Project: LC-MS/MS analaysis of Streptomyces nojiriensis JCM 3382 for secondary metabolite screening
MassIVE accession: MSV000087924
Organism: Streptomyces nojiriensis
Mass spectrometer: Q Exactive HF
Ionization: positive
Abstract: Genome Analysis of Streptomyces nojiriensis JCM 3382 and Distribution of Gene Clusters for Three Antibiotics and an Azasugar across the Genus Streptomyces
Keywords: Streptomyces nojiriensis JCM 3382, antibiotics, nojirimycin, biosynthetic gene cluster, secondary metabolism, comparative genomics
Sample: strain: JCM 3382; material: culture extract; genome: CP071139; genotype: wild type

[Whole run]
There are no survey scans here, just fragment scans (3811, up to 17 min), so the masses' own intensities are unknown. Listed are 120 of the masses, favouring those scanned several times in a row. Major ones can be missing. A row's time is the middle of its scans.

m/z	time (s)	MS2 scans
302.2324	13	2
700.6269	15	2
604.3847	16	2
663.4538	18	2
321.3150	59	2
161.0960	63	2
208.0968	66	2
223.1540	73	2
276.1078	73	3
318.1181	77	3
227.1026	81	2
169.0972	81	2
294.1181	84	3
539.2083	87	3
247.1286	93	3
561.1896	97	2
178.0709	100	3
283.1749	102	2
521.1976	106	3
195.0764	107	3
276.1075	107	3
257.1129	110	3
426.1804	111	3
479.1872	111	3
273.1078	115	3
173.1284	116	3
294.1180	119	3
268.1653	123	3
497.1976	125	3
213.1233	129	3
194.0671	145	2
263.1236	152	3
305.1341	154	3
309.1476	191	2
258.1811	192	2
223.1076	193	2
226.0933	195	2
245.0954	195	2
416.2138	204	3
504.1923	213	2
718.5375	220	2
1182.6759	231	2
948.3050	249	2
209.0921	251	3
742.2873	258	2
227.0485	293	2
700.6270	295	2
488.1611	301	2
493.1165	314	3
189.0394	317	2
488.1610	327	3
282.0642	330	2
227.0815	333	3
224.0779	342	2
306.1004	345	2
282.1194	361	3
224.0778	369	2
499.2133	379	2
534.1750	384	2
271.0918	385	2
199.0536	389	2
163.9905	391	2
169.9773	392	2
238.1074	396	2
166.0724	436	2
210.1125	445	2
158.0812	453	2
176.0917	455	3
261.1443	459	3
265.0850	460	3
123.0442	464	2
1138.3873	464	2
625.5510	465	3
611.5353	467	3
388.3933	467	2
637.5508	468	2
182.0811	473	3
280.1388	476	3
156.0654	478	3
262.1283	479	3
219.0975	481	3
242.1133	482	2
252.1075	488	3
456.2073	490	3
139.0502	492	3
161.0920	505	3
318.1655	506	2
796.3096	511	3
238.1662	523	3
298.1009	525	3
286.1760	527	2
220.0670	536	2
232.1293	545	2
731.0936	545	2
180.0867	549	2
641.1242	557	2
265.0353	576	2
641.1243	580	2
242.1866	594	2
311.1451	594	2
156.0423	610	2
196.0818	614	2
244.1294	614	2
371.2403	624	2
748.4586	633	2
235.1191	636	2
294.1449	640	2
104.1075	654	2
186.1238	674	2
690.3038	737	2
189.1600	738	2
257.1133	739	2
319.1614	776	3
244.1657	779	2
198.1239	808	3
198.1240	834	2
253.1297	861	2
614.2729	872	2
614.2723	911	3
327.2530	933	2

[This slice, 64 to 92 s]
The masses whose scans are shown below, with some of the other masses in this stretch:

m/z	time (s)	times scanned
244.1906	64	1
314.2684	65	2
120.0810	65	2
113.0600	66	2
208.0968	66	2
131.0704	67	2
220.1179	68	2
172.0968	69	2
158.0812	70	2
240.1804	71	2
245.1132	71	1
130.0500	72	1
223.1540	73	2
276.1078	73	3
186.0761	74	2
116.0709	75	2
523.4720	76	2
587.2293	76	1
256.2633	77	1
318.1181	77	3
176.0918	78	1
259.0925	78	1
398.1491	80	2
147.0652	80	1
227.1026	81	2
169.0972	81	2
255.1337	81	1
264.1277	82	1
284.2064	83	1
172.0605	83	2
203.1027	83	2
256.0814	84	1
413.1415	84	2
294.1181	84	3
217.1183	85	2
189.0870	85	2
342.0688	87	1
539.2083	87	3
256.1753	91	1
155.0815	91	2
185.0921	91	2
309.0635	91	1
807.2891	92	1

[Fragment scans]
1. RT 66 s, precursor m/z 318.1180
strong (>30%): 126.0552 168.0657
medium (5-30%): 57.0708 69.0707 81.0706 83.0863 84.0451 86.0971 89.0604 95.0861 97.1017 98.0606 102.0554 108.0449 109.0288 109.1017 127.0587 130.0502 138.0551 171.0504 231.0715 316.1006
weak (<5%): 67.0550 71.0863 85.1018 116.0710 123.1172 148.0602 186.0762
Composition C13H20NO8+; not identified further.
Peak formulas, by exact mass:
  57.0708 C4H9+
  69.0707 C5H9+
  71.0863 C5H11+
  81.0706 C6H9+
  83.0863 C6H11+
  84.0451 C4H6NO+
  86.0971 C5H12N+
  89.0604 C4H9O2+
  95.0861 C7H11+
  97.1017 C7H13+
  98.0606 C5H8NO+
  102.0554 C4H8NO2+
  108.0449 C6H6NO+
  109.0288 C6H5O2+
  109.1017 C8H13+
  116.0710 C5H10NO2+
  126.0552 C6H8NO2+
  130.0502 C5H8NO3+
  138.0551 C7H8NO2+
  168.0657 C8H10NO3+
  171.0504 C4H11O7+
  186.0762 C8H12NO4+

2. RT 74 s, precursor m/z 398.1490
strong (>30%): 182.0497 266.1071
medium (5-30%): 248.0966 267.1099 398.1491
Tentatively 2-Methylthioribosyl-trans-zeatin, CSc1nc(NCC=C(C)CO)c2ncn(C3OC(CO)C(O)C3O)c2n1 (C16H23N5O5S, [M+H]+).
Ranked candidates for C16H23N5O5S [M+H]+:
  2-Methylthioribosyl-trans-zeatin, CSc1nc(NCC=C(C)CO)c2ncn(C3OC(CO)C(O)C3O)c2n1: 0.70
  something else: 0.30

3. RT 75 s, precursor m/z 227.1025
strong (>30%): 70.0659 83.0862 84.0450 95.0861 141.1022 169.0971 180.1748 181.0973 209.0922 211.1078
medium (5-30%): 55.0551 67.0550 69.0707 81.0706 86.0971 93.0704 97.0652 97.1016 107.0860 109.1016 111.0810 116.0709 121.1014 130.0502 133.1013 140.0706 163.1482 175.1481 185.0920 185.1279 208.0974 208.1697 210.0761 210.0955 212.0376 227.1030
C10H15N2O4+; most likely C10H14N2O4 as [M+H]+. No structure assigned.
Peak formulas, by exact mass:
  55.0551 C4H7+
  67.0550 C5H7+
  69.0707 C5H9+
  70.0659 C4H8N+
  81.0706 C6H9+
  83.0862 C6H11+
  84.0450 C4H6NO+
  86.0971 C5H12N+
  93.0704 C7H9+
  95.0861 C7H11+
  97.0652 C6H9O+
  97.1016 C7H13+
  107.0860 C8H11+
  109.1016 C8H13+
  111.0810 C7H11O+
  116.0709 C5H10NO2+
  121.1014 C9H13+
  130.0502 C5H8NO3+ loss of C5H7NO
  140.0706 C7H10NO2+ loss of C3H5NO2
  141.1022 C7H13N2O+ loss of C3H2O3
  169.0971 C8H13N2O2+ loss of C2H2O2
  181.0973 C9H13N2O2+ loss of CH2O2
  185.0920 C8H13N2O3+ loss of C2H2O
  209.0922 C10H13N2O3+ loss of H2O
  210.0761 C10H12NO4+ loss of NH3
  227.1030 precursor
Ranked candidates for C10H14N2O4 [M+H]+:
  Cyclo(Pro-Glu), O=C(O)CCC1NC(=O)C2CCCN2C1=O: 0.21
  CC1=NC(C(=O)N2CCCC2C(=O)O)CO1: 0.04
  something else: 0.75

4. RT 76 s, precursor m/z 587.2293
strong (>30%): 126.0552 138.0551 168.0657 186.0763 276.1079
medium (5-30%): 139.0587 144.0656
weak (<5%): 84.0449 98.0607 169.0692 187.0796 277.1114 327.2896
Composition C22H39N2O16+; not identified further.
Peak formulas, by exact mass:
  126.0552 C6H8NO2+
  138.0551 C7H8NO2+
  144.0656 C6H10NO3+
  168.0657 C8H10NO3+
  186.0763 C8H12NO4+
  276.1079 C11H18NO7+

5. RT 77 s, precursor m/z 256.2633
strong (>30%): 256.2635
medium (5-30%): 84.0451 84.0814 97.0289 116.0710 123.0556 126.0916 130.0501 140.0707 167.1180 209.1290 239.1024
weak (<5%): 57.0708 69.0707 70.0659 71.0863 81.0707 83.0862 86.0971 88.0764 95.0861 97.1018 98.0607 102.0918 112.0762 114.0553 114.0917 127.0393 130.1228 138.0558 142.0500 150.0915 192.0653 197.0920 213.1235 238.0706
Ion formula probably C16H34NO+. The call may need more than this one scan.

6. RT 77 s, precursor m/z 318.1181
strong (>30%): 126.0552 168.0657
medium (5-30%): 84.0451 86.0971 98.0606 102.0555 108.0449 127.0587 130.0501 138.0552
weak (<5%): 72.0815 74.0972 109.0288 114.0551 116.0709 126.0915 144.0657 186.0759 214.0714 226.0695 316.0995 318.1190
Composition C13H20NO8+; not identified further.
Peak formulas, by exact mass:
  84.0451 C4H6NO+
  86.0971 C5H12N+
  98.0606 C5H8NO+
  102.0555 C4H8NO2+
  108.0449 C6H6NO+
  126.0552 C6H8NO2+
  126.0915 C7H12NO+
  130.0501 C5H8NO3+
  138.0552 C7H8NO2+
  168.0657 C8H10NO3+
  186.0759 C8H12NO4+
  318.1190 precursor

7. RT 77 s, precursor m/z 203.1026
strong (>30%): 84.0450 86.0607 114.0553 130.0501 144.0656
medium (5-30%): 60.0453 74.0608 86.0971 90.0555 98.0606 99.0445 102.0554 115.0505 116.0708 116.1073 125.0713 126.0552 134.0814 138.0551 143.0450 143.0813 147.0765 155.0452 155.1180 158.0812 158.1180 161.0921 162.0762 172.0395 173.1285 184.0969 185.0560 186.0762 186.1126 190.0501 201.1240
Composition C8H15N2O4+; not identified further.
Peak formulas, by exact mass:
  60.0453 C2H6NO+
  74.0608 C3H8NO+
  84.0450 C4H6NO+
  86.0607 C4H8NO+
  86.0971 C5H12N+
  90.0555 C3H8NO2+
  98.0606 C5H8NO+
  99.0445 C5H7O2+
  102.0554 C4H8NO2+
  114.0553 C5H8NO2+ loss of C3H7NO2
  115.0505 C4H7N2O2+ loss of C4H8O2
  116.0708 C5H10NO2+ loss of C3H5NO2
  116.1073 C6H14NO+ loss of C2HNO3
  125.0713 C6H9N2O+ loss of C2H6O3
  126.0552 C6H8NO2+ loss of C2H7NO2
  130.0501 C5H8NO3+ loss of C3H7NO
  134.0814 C5H12NO3+ loss of C3H3NO
  138.0551 C7H8NO2+
  143.0450 C5H7N2O3+ loss of C3H8O
  143.0813 C6H11N2O2+ loss of C2H4O2
  144.0656 C6H10NO3+ loss of C2H5NO
  147.0765 C5H11N2O3+ loss of C3H4O
  155.0452 C6H7N2O3+
  158.0812 C7H12NO3+ loss of CH3NO
  161.0921 C6H13N2O3+ loss of C2H2O
  162.0762 C6H12NO4+ loss of C2H3N
  186.0762 C8H12NO4+ loss of NH3

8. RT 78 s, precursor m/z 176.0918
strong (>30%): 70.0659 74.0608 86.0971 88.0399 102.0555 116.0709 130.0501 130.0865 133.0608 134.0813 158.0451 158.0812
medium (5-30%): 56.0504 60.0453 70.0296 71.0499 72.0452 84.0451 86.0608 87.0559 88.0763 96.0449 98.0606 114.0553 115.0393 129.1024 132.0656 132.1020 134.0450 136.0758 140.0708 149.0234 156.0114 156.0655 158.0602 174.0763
C7H14NO4+; most likely C7H13NO4 as [M+H]+. No structure assigned.
Peak formulas, by exact mass:
  56.0504 C3H6N+
  60.0453 C2H6NO+
  70.0296 C3H4NO+
  70.0659 C4H8N+
  71.0499 C4H7O+
  72.0452 C3H6NO+
  74.0608 C3H8NO+
  84.0451 C4H6NO+ loss of C3H8O3
  86.0608 C4H8NO+ loss of C3H6O3
  86.0971 C5H12N+ loss of C2H2O4
  88.0399 C3H6NO2+ loss of C4H8O2
  88.0763 C4H10NO+ loss of C3H4O3
  96.0449 C5H6NO+
  98.0606 C5H8NO+ loss of C2H6O3
  102.0555 C4H8NO2+ loss of C3H6O2
  114.0553 C5H8NO2+ loss of C2H6O2
  115.0393 C5H7O3+ loss of C2H7NO
  116.0709 C5H10NO2+ loss of C2H4O2
  130.0501 C5H8NO3+ loss of C2H6O
  130.0865 C6H12NO2+ loss of CH2O2
  132.0656 C5H10NO3+ loss of C2H4O
  132.1020 C6H14NO2+ loss of CO2
  134.0450 C4H8NO4+ loss of C3H6
  134.0813 C5H12NO3+ loss of C2H2O
  140.0708 C7H10NO2+ loss of 2 H2O
  158.0812 C7H12NO3+ loss of H2O

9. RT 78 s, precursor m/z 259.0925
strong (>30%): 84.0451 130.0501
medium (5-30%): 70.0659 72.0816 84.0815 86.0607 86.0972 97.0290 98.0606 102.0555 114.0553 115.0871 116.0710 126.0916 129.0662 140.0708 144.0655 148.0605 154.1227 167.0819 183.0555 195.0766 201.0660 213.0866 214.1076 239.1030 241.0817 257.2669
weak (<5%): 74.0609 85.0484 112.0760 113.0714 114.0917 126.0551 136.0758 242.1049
Composition C10H15N2O6+; not identified further.
Peak formulas, by exact mass:
  70.0659 C4H8N+
  72.0816 C4H10N+
  74.0609 C3H8NO+
  84.0451 C4H6NO+
  84.0815 C5H10N+
  86.0607 C4H8NO+
  86.0972 C5H12N+
  97.0290 C5H5O2+
  98.0606 C5H8NO+
  102.0555 C4H8NO2+
  112.0760 C6H10NO+
  113.0714 C5H9N2O+
  114.0553 C5H8NO2+
  114.0917 C6H12NO+
  115.0871 C5H11N2O+
  116.0710 C5H10NO2+
  126.0551 C6H8NO2+
  126.0916 C7H12NO+
  129.0662 C5H9N2O2+
  130.0501 C5H8NO3+
  136.0758 C8H10NO+
  140.0708 C7H10NO2+
  144.0655 C6H10NO3+
  148.0605 C5H10NO4+
  167.0819 C8H11N2O2+ loss of C2H4O4
  195.0766 C9H11N2O3+ loss of CH2O2 + H2O

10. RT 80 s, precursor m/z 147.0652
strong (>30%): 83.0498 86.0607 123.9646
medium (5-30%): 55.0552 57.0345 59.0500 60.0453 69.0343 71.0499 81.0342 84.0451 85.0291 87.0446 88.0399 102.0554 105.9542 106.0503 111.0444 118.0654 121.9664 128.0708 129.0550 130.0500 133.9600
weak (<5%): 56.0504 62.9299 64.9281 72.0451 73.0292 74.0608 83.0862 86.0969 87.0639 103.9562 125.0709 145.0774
C6H11O4+; most likely C6H10O4 as [M+H]+. No structure assigned. Much of the strong signal is not assigned to this ion.

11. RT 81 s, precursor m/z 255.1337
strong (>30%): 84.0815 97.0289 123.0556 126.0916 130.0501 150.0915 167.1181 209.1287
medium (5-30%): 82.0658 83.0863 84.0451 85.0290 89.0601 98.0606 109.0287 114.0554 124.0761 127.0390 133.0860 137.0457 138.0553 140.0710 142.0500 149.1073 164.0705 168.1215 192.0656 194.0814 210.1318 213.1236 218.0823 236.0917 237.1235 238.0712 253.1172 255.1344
C12H19N2O4+; most likely C12H18N2O4 as [M+H]+. No structure assigned.
Peak formulas, by exact mass:
  82.0658 C5H8N+
  83.0863 C6H11+
  84.0451 C4H6NO+
  84.0815 C5H10N+
  85.0290 C4H5O2+
  89.0601 C4H9O2+
  97.0289 C5H5O2+
  98.0606 C5H8NO+
  109.0287 C6H5O2+
  114.0554 C5H8NO2+
  123.0556 C6H7N2O+
  124.0761 C7H10NO+
  126.0916 C7H12NO+
  127.0390 C6H7O3+
  130.0501 C5H8NO3+
  133.0860 C6H13O3+
  138.0553 C7H8NO2+
  140.0710 C7H10NO2+
  142.0500 C6H8NO3+
  149.1073 C9H13N2+
  150.0915 C9H12NO+
  164.0705 C9H10NO2+ loss of C3H9NO2
  167.1181 C9H15N2O+ loss of C3H4O3
  192.0656 C10H10NO3+
  194.0814 C10H12NO3+ loss of C2H7NO
  209.1287 C11H17N2O2+ loss of CH2O2
  213.1236 C10H17N2O3+ loss of C2H2O
  237.1235 C12H17N2O3+ loss of H2O
  255.1344 precursor

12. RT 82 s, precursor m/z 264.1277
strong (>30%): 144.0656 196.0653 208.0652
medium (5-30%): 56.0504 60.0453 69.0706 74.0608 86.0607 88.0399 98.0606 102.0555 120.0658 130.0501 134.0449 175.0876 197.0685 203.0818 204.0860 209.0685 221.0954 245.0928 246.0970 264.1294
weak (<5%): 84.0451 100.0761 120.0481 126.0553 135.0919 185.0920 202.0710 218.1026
Neutral losses: C4H8 to 208.0652, C5H8 to 196.0653. Small ions: 144.0656 C6H10NO3+, 130.0501 C5H8NO3+, 120.0658 C4H10NO3+, 102.0555 C4H8NO2+, 98.0606 C5H8NO+, 88.0399 C3H6NO2+, 86.0607 C4H8NO+.

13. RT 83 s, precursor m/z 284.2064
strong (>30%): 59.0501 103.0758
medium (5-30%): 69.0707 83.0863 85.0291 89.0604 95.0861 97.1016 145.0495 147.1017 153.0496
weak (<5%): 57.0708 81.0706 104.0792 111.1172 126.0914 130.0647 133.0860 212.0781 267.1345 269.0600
[M+NH4]+ of C12H26O6, probably 2,5,8,11,14,17-Hexaoxaoctadecane, COCCOCCOCCOCCOCCOC. Likely class: Organooxygen compounds.
Peak formulas, by exact mass:
  59.0501 C3H7O+
  69.0707 C5H9+
  83.0863 C6H11+
  85.0291 C4H5O2+
  89.0604 C4H9O2+ (*COCCOC)
  95.0861 C7H11+
  97.1016 C7H13+
  103.0758 C5H11O2+ (*CCOCCOC)
  145.0495 C6H9O4+
  147.1017 C7H15O3+ (*CCOCCOCCOC)
Ranked candidates for C12H26O6 [M+NH4]+:
  2,5,8,11,14,17-Hexaoxaoctadecane, COCCOCCOCCOCCOCCOC: 0.81
  something else: 0.19

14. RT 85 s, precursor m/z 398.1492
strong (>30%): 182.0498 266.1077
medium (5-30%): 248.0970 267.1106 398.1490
Tentatively 2-Methylthioribosyl-trans-zeatin, CSc1nc(NCC=C(C)CO)c2ncn(C3OC(CO)C(O)C3O)c2n1 (C16H23N5O5S, [M+H]+).
Peak formulas, by exact mass:
  266.1077 C11H16N5OS+
  398.1490 precursor
Ranked candidates for C16H23N5O5S [M+H]+:
  2-Methylthioribosyl-trans-zeatin, CSc1nc(NCC=C(C)CO)c2ncn(C3OC(CO)C(O)C3O)c2n1: 0.70
  something else: 0.30

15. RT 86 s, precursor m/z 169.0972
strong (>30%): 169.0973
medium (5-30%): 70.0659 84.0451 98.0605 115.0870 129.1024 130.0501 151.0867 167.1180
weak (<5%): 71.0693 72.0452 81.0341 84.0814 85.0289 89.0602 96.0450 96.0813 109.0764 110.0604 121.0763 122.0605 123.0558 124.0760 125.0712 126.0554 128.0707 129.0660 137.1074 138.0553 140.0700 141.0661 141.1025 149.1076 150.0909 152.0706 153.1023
C8H13N2O2+; most likely C8H12N2O2 as [M+H]+. No structure assigned.
Peak formulas, by exact mass:
  70.0659 C4H8N+ loss of C4H5NO2
  72.0452 C3H6NO+ loss of C5H7NO
  84.0451 C4H6NO+ loss of C4H7NO
  84.0814 C5H10N+ loss of C3H3NO2
  96.0450 C5H6NO+ loss of C3H7NO
  98.0605 C5H8NO+ loss of C3H5NO
  109.0764 C6H9N2+ loss of C2H4O2
  110.0604 C6H8NO+ loss of C2H5NO
  115.0870 C5H11N2O+ loss of C3H2O
  122.0605 C7H8NO+ loss of CH5NO
  123.0558 C6H7N2O+ loss of C2H6O
  124.0760 C7H10NO+ loss of CH3NO
  126.0554 C6H8NO2+ loss of C2H5N
  128.0707 C6H10NO2+ loss of C2H3N
  129.0660 C5H9N2O2+ loss of C3H4
  138.0553 C7H8NO2+ loss of CH5N
  141.1025 C7H13N2O+ loss of CO
  151.0867 C8H11N2O+ loss of H2O
  152.0706 C8H10NO2+ loss of NH3
  169.0973 precursor
Ranked candidates for C8H12N2O2 [M+H]+:
  Cyclo(-Ala-Pro), CC1N=C(O)C2CCCN2C1=O: 0.26
  N-prop-2-enoylpyrrolidine-2-carboxamide, C=CC(=O)NC(=O)C1CCCN1: 0.14
  something else: 0.60

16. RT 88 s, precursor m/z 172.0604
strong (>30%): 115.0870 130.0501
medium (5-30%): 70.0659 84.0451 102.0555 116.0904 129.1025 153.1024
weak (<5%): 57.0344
C7H10NO4+; most likely C7H9NO4 as [M+H]+. No structure assigned. Much of the strong signal is not assigned to this ion.

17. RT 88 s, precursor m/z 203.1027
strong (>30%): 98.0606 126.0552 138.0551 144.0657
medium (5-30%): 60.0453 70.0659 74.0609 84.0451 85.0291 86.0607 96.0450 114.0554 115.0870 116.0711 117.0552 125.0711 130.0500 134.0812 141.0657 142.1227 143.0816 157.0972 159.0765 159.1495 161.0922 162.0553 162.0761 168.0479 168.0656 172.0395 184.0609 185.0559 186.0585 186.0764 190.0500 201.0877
C8H15N2O4+; most likely C8H14N2O4 as [M+H]+. No structure assigned.
Peak formulas, by exact mass:
  60.0453 C2H6NO+
  70.0659 C4H8N+
  74.0609 C3H8NO+
  84.0451 C4H6NO+
  85.0291 C4H5O2+
  86.0607 C4H8NO+
  96.0450 C5H6NO+
  98.0606 C5H8NO+
  114.0554 C5H8NO2+ loss of C3H7NO2
  115.0870 C5H11N2O+ loss of C3H4O3
  116.0711 C5H10NO2+ loss of C3H5NO2
  117.0552 C5H9O3+ loss of C3H6N2O
  125.0711 C6H9N2O+ loss of C2H6O3
  126.0552 C6H8NO2+ loss of C2H7NO2
  130.0500 C5H8NO3+ loss of C3H7NO
  134.0812 C5H12NO3+ loss of C3H3NO
  138.0551 C7H8NO2+
  141.0657 C6H9N2O2+ loss of C2H6O2
  143.0816 C6H11N2O2+ loss of C2H4O2
  144.0657 C6H10NO3+ loss of C2H5NO
  157.0972 C7H13N2O2+ loss of CH2O2
  159.0765 C6H11N2O3+ loss of C2H4O
  161.0922 C6H13N2O3+ loss of C2H2O
  162.0761 C6H12NO4+ loss of C2H3N
  168.0656 C8H10NO3+ loss of H2O + NH3
  186.0764 C8H12NO4+ loss of NH3

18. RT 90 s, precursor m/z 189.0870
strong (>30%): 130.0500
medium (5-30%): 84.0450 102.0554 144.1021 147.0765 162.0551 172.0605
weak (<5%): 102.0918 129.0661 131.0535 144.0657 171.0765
[M+H]+, C7H12N2O4, CC(O)=NC(CCC(=N)O)C(=O)O, Aceglutamide [level 2] Isomers are not excluded.
Peak formulas, by exact mass:
  84.0450 C4H6NO+
  102.0554 C4H8NO2+ loss of C3H5NO2
  129.0661 C5H9N2O2+ loss of C2H4O2
  130.0500 C5H8NO3+ loss of C2H5NO
  144.0657 C6H10NO3+ loss of CH3NO
  147.0765 C5H11N2O3+ loss of C2H2O
  171.0765 C7H11N2O3+ loss of H2O
  172.0605 C7H10NO4+ loss of NH3

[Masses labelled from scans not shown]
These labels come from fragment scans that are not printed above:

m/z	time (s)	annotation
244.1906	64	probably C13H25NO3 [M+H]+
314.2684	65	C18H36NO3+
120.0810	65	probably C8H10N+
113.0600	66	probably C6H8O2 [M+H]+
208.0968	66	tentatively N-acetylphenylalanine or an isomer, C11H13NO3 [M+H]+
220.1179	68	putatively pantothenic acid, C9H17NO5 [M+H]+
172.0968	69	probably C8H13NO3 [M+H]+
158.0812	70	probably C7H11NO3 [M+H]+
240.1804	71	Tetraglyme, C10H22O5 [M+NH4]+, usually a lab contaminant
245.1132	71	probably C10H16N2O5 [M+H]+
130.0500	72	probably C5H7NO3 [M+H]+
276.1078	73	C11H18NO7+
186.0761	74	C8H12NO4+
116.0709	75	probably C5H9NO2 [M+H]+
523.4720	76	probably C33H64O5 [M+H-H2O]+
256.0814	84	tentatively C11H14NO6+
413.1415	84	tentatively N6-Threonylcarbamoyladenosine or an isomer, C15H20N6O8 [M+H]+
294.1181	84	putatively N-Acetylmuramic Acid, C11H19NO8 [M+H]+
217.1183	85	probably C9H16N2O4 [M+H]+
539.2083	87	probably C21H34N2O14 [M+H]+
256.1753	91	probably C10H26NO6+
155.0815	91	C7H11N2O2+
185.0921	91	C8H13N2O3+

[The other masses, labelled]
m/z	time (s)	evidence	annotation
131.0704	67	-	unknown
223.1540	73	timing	probably [M+H]+ of the molecule that gives 240.1804 (Tetraglyme), usually a lab contaminant
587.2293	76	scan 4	C22H39N2O16+
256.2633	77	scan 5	tentatively C16H34NO+
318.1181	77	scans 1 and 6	C13H20NO8+
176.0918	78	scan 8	probably C7H13NO4 [M+H]+
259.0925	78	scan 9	C10H15N2O6+
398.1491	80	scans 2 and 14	tentatively 2-Methylthioribosyl-trans-zeatin, C16H23N5O5S [M+H]+
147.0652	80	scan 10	probably C6H10O4 [M+H]+ (the spectrum may be mixed)
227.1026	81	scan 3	probably C10H14N2O4 [M+H]+
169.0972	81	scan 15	probably C8H12N2O2 [M+H]+
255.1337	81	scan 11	probably C12H18N2O4 [M+H]+
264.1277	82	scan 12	unknown
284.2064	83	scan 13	likely 2,5,8,11,14,17-Hexaoxaoctadecane, C12H26O6 [M+NH4]+, usually a lab contaminant
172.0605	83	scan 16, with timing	probably [M+H-NH3]+ of the molecule that gives 189.0870 (putatively Aceglutamide)
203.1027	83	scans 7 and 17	probably C8H14N2O4 [M+H]+
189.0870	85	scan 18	putatively Aceglutamide, C7H12N2O4 [M+H]+
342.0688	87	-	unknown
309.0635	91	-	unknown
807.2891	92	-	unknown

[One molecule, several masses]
- At 71 s, 2 masses probably come from one molecule, Tetraglyme (C10H22O5), usually a lab contaminant: 240.1804 [M+NH4]+ and 223.1540 [M+H]+.
- At 85 s, 2 masses probably come from one molecule, putatively Aceglutamide (C7H12N2O4): 189.0870 [M+H]+ and 172.0605 [M+H-NH3]+.